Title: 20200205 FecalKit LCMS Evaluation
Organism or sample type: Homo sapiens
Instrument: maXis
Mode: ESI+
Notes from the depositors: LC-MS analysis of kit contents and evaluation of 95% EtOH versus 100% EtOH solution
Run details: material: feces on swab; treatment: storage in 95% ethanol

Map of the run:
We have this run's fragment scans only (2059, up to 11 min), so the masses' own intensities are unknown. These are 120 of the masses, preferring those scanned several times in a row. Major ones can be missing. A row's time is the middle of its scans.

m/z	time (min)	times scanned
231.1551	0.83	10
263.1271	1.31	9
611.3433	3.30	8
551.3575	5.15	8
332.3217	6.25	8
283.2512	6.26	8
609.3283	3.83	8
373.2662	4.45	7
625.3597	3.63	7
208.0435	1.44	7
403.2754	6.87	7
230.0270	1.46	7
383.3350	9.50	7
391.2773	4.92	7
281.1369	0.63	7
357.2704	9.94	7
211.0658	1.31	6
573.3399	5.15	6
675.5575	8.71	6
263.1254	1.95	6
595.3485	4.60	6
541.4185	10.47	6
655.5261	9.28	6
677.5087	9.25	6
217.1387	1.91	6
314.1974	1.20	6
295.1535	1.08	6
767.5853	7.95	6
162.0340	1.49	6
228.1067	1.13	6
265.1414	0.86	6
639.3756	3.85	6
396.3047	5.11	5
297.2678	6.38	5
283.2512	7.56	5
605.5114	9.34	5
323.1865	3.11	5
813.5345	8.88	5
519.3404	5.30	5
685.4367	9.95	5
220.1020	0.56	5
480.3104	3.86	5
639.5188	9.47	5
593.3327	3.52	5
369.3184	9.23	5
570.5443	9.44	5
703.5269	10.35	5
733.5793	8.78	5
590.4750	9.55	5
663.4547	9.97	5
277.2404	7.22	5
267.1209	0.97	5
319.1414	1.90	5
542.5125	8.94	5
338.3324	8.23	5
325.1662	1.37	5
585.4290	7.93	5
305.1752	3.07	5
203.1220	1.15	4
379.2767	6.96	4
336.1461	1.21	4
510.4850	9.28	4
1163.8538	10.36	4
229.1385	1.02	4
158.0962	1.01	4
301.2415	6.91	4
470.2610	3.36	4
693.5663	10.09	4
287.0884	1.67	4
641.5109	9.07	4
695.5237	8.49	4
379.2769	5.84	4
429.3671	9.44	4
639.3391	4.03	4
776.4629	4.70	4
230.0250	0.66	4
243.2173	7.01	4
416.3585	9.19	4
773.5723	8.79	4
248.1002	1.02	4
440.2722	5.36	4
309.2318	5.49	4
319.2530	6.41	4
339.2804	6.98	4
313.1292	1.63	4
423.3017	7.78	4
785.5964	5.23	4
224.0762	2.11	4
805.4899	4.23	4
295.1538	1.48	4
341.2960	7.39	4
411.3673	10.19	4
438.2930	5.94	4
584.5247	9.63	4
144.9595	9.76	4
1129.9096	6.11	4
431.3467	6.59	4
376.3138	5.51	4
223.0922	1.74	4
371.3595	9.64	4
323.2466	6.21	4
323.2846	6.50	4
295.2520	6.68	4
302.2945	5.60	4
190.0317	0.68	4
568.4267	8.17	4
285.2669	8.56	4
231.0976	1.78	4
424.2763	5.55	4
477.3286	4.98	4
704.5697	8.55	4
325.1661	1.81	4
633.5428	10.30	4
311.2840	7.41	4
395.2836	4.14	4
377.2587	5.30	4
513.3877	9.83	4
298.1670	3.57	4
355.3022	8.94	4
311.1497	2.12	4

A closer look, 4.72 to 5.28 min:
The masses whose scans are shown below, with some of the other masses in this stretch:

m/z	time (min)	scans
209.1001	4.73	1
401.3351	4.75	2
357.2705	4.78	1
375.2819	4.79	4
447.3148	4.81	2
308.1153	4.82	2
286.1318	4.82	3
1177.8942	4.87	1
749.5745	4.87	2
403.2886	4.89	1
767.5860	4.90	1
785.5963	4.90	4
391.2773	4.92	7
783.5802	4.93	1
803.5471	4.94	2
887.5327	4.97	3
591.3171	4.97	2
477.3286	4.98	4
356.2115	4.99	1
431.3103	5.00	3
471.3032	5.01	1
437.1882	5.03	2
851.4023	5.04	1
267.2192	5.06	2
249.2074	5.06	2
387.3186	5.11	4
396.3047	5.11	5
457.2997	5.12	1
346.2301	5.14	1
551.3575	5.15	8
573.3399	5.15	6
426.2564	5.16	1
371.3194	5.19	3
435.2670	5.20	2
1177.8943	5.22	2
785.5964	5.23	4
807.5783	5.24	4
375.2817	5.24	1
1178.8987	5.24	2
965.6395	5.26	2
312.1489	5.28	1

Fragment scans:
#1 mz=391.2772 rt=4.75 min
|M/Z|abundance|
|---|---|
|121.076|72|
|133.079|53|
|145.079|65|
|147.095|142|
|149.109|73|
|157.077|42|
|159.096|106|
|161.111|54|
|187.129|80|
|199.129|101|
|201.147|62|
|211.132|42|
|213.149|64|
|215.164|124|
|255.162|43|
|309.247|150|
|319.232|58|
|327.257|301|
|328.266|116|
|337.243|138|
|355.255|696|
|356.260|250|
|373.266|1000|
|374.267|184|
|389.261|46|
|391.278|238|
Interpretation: Precursor loses H2O to 373.266, 2 H2O to 355.255, 3 H2O to 337.243. Low-mass fragments fit 121.076 C7H9N2+.

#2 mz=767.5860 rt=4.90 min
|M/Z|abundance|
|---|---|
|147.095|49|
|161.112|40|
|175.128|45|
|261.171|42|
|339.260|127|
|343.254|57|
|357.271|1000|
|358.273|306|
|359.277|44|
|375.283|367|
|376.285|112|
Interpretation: Best ion formula, uncertain: C48H79O7+. Another ion of the same compound would help confirm this. Much of the strong signal is not assigned to this ion.

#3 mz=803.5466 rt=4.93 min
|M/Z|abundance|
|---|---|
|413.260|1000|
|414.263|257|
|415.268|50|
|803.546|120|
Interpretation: Best ion formula, uncertain: C48H76NaO8+. This spectrum alone may not be enough to confirm it. Much of the strong signal is not assigned to this ion.

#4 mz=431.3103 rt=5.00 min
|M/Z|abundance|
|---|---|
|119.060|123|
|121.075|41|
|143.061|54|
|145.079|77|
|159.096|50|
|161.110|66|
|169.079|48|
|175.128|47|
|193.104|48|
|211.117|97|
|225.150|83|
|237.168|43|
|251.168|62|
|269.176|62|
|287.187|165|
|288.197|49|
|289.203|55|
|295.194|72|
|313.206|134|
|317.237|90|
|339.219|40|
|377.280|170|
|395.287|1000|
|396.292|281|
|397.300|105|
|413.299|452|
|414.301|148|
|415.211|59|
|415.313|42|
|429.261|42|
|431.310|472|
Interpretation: Precursor loses H2O to 413.299, 2 H2O to 395.287. Low-mass fragments fit 143.061 C9H7N2+, 119.060 C7H7N2+.

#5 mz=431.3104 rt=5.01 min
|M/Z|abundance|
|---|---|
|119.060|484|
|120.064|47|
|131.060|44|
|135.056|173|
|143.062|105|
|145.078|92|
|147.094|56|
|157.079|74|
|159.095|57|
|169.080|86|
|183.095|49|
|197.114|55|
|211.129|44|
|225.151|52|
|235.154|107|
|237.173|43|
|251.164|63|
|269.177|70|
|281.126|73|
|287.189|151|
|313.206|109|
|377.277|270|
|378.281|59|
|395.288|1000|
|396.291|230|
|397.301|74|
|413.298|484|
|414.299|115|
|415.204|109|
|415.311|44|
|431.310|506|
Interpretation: Precursor loses H2O to 413.298, 2 H2O to 395.288, 3 H2O to 377.277. Low-mass fragments fit 119.060 C7H7N2+.

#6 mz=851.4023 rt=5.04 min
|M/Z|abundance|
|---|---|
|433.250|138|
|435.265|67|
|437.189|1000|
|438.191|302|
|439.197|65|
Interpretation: Best ion formula, uncertain: C48H60NaO12+.
Peak assignments:
  433.250: C30H34NaO+
  435.265: C30H36NaO+
  439.197: C22H31O9+

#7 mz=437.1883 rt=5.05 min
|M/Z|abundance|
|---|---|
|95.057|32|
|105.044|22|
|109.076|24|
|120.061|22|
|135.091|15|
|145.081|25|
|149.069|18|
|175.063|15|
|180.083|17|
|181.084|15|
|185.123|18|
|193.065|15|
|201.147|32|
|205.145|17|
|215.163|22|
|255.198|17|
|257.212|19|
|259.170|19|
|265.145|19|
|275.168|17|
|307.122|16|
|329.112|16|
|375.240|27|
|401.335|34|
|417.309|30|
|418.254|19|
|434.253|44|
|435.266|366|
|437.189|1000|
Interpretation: Low-mass fragments fit 109.076 C6H9N2+, 105.044 C6H5N2+.

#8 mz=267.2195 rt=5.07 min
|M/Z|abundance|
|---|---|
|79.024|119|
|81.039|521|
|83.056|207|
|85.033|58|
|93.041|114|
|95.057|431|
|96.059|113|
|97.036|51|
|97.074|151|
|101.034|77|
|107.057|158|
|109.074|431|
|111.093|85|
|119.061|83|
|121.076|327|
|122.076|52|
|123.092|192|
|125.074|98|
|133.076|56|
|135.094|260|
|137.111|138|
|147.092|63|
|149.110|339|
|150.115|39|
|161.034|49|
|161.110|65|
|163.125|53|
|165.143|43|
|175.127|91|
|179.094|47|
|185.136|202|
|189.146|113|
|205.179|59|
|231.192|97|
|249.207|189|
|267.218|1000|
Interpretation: Precursor loses H2O to 249.207. Low-mass fragments fit 123.092 C7H11N2+, 121.076 C7H9N2+.

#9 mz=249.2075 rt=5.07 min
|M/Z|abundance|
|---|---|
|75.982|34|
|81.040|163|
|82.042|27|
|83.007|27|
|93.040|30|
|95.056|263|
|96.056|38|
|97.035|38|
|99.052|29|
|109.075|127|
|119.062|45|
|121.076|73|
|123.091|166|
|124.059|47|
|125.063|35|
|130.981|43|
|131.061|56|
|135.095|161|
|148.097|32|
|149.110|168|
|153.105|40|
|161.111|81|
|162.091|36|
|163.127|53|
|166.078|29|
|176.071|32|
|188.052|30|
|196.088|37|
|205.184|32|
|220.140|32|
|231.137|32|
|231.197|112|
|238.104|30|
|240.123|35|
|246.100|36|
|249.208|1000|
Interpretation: Low-mass fragments fit 123.091 C7H11N2+, 121.076 C7H9N2+, 109.075 C6H9N2+.

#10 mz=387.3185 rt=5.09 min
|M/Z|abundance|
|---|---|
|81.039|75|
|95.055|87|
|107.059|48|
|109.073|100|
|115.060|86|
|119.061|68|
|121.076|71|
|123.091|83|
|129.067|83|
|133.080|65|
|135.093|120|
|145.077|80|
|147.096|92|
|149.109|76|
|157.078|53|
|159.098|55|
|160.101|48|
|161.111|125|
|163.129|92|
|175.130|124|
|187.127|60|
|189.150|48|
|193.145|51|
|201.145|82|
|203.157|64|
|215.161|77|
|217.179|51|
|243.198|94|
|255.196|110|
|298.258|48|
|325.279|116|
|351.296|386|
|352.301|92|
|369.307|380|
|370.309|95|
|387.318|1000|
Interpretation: Precursor loses H2O to 369.307, 2 H2O to 351.296. Low-mass fragments fit 121.076 C7H9N2+, 119.061 C7H7N2+.

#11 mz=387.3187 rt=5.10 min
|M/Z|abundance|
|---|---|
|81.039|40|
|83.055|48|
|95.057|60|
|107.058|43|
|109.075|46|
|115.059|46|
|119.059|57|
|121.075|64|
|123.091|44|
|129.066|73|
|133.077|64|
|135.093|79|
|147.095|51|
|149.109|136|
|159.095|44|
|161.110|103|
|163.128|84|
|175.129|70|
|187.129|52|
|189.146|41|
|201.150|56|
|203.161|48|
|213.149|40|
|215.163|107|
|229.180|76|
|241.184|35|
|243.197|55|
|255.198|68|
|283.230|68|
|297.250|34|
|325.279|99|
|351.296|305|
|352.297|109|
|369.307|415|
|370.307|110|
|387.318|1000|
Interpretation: Precursor loses H2O to 369.307, 2 H2O to 351.296. Low-mass fragments fit 121.075 C7H9N2+, 109.075 C6H9N2+.

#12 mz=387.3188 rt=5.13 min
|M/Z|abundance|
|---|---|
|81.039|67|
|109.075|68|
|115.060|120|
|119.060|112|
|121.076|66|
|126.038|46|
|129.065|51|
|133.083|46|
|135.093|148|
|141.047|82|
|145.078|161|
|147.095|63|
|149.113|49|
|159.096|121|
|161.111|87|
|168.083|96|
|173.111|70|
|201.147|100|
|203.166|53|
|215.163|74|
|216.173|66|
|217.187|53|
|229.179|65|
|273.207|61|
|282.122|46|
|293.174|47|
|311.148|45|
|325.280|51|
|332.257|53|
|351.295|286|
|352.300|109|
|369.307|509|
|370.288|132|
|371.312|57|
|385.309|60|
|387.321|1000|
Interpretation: Precursor loses H2O to 369.307, 2 H2O to 351.295. Low-mass fragments fit 129.065 C5H9N2O2+, 121.076 C7H9N2+, 119.060 C7H7N2+, 109.075 C6H9N2+.

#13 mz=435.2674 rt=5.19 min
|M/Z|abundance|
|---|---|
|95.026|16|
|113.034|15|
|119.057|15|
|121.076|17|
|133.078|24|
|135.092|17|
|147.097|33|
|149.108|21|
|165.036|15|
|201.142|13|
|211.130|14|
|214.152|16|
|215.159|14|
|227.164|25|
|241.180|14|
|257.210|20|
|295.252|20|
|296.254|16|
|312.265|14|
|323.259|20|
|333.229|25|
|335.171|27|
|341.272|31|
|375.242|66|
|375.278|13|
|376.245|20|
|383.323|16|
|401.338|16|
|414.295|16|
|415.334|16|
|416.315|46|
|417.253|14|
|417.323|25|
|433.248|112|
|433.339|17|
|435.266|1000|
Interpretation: Low-mass fragments fit 149.108 C9H13N2+, 135.092 C8H11N2+, 121.076 C7H9N2+, 113.034 C4H5N2O2+.

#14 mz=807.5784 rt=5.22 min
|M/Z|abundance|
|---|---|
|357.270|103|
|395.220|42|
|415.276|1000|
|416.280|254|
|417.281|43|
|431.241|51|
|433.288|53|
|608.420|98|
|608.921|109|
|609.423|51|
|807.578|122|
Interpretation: Ion formula C48H80NaO8+; adduct and structure open. This scan alone may not settle the call. Much of the strong signal is not assigned to this ion.

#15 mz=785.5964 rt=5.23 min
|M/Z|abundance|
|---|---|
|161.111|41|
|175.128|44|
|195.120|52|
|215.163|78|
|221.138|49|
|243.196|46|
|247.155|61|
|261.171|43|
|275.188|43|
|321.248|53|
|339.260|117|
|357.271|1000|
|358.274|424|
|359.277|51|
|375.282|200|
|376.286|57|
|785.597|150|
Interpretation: Best ion formula, uncertain: C48H81O8+. Much of the strong signal is not assigned to this ion.

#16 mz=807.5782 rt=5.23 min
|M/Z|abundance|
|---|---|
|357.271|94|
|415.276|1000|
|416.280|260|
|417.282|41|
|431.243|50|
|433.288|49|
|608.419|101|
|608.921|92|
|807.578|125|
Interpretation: Ion formula C48H80NaO8+; adduct and structure open. This scan alone may not settle the call. Much of the strong signal is not assigned to this ion.

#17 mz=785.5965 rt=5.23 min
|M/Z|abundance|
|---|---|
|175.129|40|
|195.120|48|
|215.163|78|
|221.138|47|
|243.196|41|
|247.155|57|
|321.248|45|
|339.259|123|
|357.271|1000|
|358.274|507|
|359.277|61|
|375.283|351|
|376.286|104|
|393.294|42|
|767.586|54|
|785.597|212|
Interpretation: Best ion formula, uncertain: C48H81O8+. Much of the strong signal is not assigned to this ion.

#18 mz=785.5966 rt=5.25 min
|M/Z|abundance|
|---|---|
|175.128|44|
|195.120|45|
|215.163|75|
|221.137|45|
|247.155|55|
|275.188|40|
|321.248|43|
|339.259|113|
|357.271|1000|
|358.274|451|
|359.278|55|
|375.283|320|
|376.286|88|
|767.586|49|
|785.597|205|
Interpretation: Best ion formula, uncertain: C48H81O8+. Much of the strong signal is not assigned to this ion.

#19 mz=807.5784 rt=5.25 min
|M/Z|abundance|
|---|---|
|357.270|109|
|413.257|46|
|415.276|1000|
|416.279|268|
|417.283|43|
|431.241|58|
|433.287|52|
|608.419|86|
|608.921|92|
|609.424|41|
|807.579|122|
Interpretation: Ion formula C48H80NaO8+; adduct and structure open. This scan alone may not settle the call. Much of the strong signal is not assigned to this ion.

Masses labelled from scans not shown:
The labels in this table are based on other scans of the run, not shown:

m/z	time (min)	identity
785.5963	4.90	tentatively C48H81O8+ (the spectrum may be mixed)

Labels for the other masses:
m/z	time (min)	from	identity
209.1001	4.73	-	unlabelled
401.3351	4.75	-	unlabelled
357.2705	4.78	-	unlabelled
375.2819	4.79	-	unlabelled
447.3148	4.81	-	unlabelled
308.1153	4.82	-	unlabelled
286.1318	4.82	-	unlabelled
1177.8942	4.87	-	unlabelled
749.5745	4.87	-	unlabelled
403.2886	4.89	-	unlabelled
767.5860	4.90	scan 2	tentatively C48H79O7+ (the spectrum may be mixed)
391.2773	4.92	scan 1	unlabelled
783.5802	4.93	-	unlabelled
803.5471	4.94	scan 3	tentatively C48H76NaO8+ (the spectrum may be mixed)
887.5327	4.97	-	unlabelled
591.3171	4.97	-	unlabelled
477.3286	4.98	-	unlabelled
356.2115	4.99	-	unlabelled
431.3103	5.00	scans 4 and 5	unlabelled
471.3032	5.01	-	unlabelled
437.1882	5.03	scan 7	unlabelled
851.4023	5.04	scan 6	tentatively C48H60NaO12+
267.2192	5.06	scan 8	unlabelled
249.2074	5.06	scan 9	unlabelled
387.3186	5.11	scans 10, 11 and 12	unlabelled
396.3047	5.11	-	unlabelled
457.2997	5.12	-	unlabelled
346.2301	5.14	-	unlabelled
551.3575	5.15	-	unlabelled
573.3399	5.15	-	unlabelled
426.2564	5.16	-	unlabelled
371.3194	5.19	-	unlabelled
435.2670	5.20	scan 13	unlabelled
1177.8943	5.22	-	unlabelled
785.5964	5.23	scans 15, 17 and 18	tentatively C48H81O8+ (the spectrum may be mixed)
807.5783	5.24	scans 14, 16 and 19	probably C48H80NaO8+ (the spectrum may be mixed)
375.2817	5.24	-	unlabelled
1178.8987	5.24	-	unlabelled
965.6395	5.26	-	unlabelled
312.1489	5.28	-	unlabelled